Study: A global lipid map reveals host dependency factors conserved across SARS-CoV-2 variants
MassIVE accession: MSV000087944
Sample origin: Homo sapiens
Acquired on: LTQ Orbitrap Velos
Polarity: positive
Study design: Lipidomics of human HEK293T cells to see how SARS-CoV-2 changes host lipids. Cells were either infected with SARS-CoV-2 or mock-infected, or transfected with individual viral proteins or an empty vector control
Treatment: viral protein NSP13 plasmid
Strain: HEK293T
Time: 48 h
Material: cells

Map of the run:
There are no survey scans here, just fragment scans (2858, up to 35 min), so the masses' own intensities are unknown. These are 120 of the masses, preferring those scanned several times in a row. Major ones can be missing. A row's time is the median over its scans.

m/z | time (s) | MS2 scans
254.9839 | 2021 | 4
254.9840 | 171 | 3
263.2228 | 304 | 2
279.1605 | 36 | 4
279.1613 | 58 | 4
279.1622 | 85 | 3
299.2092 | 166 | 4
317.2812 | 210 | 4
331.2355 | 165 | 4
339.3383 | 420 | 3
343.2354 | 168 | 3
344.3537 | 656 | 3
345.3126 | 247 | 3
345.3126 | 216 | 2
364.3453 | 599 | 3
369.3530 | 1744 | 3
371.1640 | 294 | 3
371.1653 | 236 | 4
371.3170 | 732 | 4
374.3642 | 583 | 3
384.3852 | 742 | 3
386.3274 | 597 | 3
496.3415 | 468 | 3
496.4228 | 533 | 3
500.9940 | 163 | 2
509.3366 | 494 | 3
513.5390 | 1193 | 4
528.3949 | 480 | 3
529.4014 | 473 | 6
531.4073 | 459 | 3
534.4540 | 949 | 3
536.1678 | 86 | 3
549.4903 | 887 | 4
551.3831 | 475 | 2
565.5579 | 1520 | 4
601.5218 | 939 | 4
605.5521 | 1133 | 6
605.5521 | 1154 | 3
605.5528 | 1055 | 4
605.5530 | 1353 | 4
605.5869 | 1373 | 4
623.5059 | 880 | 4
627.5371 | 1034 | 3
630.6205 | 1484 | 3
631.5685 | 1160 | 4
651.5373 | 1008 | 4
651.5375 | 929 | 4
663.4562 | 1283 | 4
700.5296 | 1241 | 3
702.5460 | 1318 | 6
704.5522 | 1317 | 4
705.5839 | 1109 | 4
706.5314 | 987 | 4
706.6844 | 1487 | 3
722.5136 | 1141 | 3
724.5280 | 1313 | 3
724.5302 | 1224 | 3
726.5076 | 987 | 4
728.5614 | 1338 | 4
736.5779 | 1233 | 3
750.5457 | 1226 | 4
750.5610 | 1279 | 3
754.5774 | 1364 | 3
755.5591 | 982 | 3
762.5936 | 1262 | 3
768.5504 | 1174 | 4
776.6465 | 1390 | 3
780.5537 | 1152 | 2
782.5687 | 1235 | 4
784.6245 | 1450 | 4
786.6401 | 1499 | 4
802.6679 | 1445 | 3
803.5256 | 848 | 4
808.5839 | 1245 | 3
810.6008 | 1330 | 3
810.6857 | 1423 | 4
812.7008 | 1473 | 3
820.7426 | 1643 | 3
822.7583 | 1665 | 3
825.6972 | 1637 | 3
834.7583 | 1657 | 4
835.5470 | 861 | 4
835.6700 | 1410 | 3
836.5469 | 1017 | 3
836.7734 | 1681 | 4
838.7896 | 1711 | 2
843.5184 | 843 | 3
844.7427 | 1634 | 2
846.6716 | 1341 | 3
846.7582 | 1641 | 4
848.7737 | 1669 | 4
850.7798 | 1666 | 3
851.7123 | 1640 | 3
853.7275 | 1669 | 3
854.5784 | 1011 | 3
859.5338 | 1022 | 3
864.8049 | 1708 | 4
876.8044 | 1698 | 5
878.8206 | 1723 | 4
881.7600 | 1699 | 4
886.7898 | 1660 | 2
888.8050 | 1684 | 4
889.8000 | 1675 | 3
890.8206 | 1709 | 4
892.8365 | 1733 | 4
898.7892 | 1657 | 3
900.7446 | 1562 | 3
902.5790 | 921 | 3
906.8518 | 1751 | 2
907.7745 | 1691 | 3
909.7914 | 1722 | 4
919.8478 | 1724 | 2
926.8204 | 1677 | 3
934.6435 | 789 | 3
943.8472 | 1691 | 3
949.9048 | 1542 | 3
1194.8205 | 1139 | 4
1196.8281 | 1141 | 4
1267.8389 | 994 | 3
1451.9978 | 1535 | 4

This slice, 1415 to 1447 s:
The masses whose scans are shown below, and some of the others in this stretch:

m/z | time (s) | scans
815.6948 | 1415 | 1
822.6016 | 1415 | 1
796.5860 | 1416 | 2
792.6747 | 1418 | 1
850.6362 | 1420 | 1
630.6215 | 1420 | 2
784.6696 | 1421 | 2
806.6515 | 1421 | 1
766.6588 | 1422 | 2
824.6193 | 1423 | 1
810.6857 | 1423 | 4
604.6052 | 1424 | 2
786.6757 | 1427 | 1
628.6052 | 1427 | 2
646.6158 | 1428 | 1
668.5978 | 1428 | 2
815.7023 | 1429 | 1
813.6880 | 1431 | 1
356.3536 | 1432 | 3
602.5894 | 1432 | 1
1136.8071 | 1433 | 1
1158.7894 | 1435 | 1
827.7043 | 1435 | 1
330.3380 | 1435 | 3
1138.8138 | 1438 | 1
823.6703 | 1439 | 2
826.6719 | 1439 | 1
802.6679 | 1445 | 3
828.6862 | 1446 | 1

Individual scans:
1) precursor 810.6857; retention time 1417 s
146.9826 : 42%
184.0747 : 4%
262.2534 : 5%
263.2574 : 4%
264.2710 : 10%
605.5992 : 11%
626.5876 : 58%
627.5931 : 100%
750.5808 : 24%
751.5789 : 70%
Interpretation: Best ion formula, uncertain: C48H92NO8+. Estimated probability 0.64.
Fragment ions: 627.5931 C39H79O5+ (loss of C9H13NO3) | 262.2534 C18H32N+

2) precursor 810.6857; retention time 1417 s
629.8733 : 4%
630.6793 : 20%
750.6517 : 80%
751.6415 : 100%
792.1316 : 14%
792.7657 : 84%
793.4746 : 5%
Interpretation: Best ion formula, uncertain: C48H92NO8+. A better scan would help confirm this. Some main peaks are unassigned, so the spectrum may be mixed.

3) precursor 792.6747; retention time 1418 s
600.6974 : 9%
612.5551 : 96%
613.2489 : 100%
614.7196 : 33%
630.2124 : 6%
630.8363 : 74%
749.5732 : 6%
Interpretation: The ion is C48H90NO7+. A better scan would help confirm this. Some main peaks are unassigned, so the spectrum may be mixed.

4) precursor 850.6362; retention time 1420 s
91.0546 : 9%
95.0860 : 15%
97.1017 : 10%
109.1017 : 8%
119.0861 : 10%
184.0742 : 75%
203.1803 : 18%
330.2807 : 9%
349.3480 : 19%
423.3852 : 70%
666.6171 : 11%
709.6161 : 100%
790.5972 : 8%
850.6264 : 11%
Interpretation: The ion is C49H89NO8P+. Estimated probability 0.99. Likely class: Glycerophospholipids.
Fragment ions: 850.6264 C49H89NO8P+ (precursor) | 709.6161 C47H81O4+ (loss of C2H8NO4P) | 423.3852 C27H51O3+ | 349.3480 C24H45O+ | 330.2807 C22H36NO+ | 203.1803 C15H23+ | 184.0742 C5H15NO4P+ | 119.0861 C9H11+ | 109.1017 C8H13+ | 97.1017 C7H13+ | 95.0860 C7H11+ | 91.0546 C7H7+

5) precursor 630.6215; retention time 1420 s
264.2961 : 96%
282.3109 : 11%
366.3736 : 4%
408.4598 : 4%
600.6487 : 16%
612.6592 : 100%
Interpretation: The ion is C42H80NO2+. A better scan would help confirm this. Some main peaks are unassigned, so the spectrum may be mixed.

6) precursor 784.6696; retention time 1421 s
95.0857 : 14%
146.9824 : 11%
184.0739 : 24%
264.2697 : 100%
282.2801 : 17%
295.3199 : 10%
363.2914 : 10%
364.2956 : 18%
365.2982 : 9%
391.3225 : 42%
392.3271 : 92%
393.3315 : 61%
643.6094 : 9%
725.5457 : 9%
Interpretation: The fragments point to hexosylceramide: HexCer 18:1;O2/22:0, C46H89NO8, [M+H]+.
Fragment ions: 391.3225 C25H43O3+ | 363.2914 C23H39O3+ | 282.2801 C18H36NO+ | 264.2697 C18H34N+ | 95.0857 C7H11+

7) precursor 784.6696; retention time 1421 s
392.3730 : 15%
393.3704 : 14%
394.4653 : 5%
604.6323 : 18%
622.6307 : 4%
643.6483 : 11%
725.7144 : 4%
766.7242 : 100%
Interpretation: Best ion formula, uncertain: C46H90NO8+. A better scan would help confirm this. Some main peaks are unassigned, so the spectrum may be mixed.

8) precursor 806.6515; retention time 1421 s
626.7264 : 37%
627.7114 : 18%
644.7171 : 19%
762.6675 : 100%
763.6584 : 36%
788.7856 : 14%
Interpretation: Elutes with scan 6, and together they fit one molecule, C46H89NO8, as [M+H]+ there and [M+Na]+ here. So this ion is probably C46H89NNaO8+.

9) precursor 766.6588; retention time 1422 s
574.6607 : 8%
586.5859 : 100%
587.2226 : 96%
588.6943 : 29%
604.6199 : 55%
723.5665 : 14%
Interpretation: The ion is C46H88NO7+. A better scan would help confirm this.

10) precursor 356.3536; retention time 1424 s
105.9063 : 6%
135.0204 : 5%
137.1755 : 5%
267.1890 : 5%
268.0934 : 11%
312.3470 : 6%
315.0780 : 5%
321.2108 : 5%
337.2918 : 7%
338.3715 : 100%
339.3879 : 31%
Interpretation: Best ion formula, uncertain: C22H46NO2+. Some main peaks are unassigned, so the spectrum may be mixed.

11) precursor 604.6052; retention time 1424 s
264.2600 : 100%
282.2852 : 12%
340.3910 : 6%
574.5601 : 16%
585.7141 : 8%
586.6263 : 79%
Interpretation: The ion is C40H78NO2+. A better scan would help confirm this. Some main peaks are unassigned, so the spectrum may be mixed.

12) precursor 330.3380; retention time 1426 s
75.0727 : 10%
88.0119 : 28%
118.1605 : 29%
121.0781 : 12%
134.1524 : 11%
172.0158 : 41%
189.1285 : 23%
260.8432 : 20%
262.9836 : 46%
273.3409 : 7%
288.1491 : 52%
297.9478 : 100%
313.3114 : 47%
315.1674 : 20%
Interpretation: Best ion formula, uncertain: C20H44NO2+. Some main peaks are unassigned, so the spectrum may be mixed.

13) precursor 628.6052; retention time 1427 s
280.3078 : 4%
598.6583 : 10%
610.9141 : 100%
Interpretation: The ion is C42H78NO2+. A better scan would help confirm this. Some main peaks are unassigned, so the spectrum may be mixed.

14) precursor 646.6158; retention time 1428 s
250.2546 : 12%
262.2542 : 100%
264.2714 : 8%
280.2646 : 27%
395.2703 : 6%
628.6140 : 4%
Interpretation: C42H80NO3+; most likely C42H79NO3 as [M+H]+. No structure assigned. A better scan would help confirm this. Estimated probability 0.88.
Fragment ions: 280.2646 C18H34NO+ | 262.2542 C18H32N+ | 250.2546 C17H32N+

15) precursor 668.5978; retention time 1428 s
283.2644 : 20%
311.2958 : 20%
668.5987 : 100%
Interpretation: Elutes with scan 14, and together they fit one molecule, C42H79NO3, as [M+H]+ there and [M+Na]+ here. Probably Cer 42:3;O2, C42H79NO3, as [M+Na]+. Another ion of the same compound would help confirm this. Estimated probability 0.83.
Fragment ions: 668.5987 C42H79NNaO3+ (precursor) | 311.2958 C20H39O2+ | 283.2644 C18H35O2+

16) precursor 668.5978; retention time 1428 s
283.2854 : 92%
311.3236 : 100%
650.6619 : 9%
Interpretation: Elutes with scan 14, and the two masses fit one molecule, C42H79NO3, as [M+H]+ there and [M+Na]+ here. The ion is then C42H79NNaO3+.

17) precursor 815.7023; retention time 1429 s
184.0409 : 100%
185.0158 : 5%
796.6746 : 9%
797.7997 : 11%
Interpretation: Best ion formula, uncertain: C47H96N2O6P+.

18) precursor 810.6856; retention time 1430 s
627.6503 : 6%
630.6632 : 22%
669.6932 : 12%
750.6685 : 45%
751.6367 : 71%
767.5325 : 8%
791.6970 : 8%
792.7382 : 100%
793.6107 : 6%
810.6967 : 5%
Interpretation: Best ion formula, uncertain: C48H92NO8+. A better scan would help confirm this.

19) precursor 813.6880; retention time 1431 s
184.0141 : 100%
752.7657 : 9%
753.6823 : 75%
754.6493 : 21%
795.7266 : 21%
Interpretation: C47H94N2O6P+; most likely C47H93N2O6P as [M+H]+. No structure assigned. Estimated probability 0.80. Likely class: Sphingolipids. A better scan would help confirm this.
Fragment ions: 754.6493 C45H89NO5P+ (loss of C2H5NO)

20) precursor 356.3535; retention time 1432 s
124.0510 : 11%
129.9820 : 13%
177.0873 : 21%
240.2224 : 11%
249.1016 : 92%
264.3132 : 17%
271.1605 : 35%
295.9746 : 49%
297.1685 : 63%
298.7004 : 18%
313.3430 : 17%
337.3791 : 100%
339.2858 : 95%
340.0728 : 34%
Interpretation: Best ion formula, uncertain: C22H46NO2+. Some main peaks are unassigned, so the spectrum may be mixed.

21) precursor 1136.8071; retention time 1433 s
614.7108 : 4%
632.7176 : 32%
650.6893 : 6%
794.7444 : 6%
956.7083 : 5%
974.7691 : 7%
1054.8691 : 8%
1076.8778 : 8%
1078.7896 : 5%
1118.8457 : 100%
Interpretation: Best ion formula, uncertain: C60H114NO18+. A better scan would help confirm this. Some main peaks are unassigned, so the spectrum may be mixed.

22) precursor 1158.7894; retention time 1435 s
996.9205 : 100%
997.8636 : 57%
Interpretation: Best ion formula, uncertain: C60H113NNaO18+. Another ion of the same compound would help confirm this.

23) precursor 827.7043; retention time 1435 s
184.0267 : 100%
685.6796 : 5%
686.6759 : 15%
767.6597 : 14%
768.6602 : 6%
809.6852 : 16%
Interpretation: Best ion formula, uncertain: C48H96N2O6P+. A better scan would help confirm this.

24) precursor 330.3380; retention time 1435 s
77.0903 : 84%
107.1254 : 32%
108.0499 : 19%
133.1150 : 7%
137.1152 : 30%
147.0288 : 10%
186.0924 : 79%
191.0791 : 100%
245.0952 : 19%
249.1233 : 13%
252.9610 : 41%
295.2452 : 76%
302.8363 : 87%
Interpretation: The ion is C20H44NO2+. Some main peaks are unassigned, so the spectrum may be mixed.

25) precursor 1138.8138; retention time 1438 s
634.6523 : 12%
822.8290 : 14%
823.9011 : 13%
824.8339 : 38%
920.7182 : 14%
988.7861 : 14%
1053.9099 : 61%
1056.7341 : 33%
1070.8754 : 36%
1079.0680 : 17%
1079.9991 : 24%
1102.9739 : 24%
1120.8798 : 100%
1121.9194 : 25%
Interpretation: Best ion formula, uncertain: C60H114NO18+. The selected precursor is its M+2 isotope peak.

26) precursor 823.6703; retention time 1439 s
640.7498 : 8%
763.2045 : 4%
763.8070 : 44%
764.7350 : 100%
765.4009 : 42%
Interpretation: The ion is C46H93N2NaO6P+. A better scan would help confirm this. Some main peaks are unassigned, so the spectrum may be mixed.

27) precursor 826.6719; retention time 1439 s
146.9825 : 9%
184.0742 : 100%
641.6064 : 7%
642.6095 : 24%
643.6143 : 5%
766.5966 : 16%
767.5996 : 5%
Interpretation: C48H93NO7P+; most likely C48H92NO7P as [M+H]+. No structure assigned. Estimated probability 0.89. Likely class: Glycerophospholipids.
Fragment ions: 641.6064 C47H77+ | 184.0742 C5H15NO4P+

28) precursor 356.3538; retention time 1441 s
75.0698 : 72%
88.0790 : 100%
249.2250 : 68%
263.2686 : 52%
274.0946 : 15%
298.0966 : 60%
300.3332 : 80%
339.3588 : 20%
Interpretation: Best ion formula, uncertain: C22H46NO2+. Some main peaks are unassigned, so the spectrum may be mixed.

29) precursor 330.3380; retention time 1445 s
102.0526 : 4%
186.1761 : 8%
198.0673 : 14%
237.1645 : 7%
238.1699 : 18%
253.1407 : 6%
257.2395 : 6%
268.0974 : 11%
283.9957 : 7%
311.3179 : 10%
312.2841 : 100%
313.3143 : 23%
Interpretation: Best ion formula, uncertain: C20H44NO2+. Some main peaks are unassigned, so the spectrum may be mixed.

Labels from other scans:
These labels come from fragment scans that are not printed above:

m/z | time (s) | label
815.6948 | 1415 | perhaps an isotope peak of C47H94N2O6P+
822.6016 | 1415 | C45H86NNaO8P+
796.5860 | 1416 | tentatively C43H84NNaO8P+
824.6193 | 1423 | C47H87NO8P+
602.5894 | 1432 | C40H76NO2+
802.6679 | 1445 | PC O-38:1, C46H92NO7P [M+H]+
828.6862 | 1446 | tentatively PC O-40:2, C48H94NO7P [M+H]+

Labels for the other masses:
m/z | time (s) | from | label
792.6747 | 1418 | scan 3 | probably C48H90NO7+ (the spectrum may be mixed)
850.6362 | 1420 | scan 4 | C49H89NO8P+
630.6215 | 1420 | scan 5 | probably C42H80NO2+ (the spectrum may be mixed)
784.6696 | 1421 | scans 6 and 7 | HexCer 18:1;O2/22:0, C46H89NO8 [M+H]+
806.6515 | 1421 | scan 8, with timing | probably [M+Na]+ of the molecule that gives 784.6696 (HexCer 18:1;O2/22:0)
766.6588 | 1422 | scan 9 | probably C46H88NO7+
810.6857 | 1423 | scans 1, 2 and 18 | tentatively C48H92NO8+
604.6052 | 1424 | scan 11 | probably C40H78NO2+ (the spectrum may be mixed)
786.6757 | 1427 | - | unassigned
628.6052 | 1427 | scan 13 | probably C42H78NO2+ (the spectrum may be mixed)
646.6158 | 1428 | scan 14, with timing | probably [M+H]+ of the molecule that gives 668.5978 (likely Cer 42:3;O2)
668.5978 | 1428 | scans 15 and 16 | likely Cer 42:3;O2, C42H79NO3 [M+Na]+
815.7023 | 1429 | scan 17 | tentatively C47H96N2O6P+
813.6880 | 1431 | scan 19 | probably C47H93N2O6P [M+H]+
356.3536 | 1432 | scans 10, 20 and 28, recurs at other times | tentatively C22H46NO2+ (the spectrum may be mixed) (perhaps background, or a peak's tail)
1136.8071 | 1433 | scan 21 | tentatively C60H114NO18+ (the spectrum may be mixed)
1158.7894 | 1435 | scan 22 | tentatively C60H113NNaO18+
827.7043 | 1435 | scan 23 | tentatively C48H96N2O6P+
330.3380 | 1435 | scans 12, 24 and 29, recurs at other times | tentatively C20H44NO2+ (the spectrum may be mixed) (perhaps background, or a peak's tail)
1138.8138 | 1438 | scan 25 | perhaps an isotope peak of C60H114NO18+
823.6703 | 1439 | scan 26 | probably C46H93N2NaO6P+ (the spectrum may be mixed)
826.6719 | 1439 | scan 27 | probably C48H92NO7P [M+H]+

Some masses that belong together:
- At 1421 s, 2 masses probably come from one molecule, HexCer 18:1;O2/22:0 (C46H89NO8): 784.6696 [M+H]+ and 806.6515 [M+Na]+.
- At 1428 s, 2 masses probably come from one molecule, likely Cer 42:3;O2 (C42H79NO3): 668.5978 [M+Na]+ and 646.6158 [M+H]+.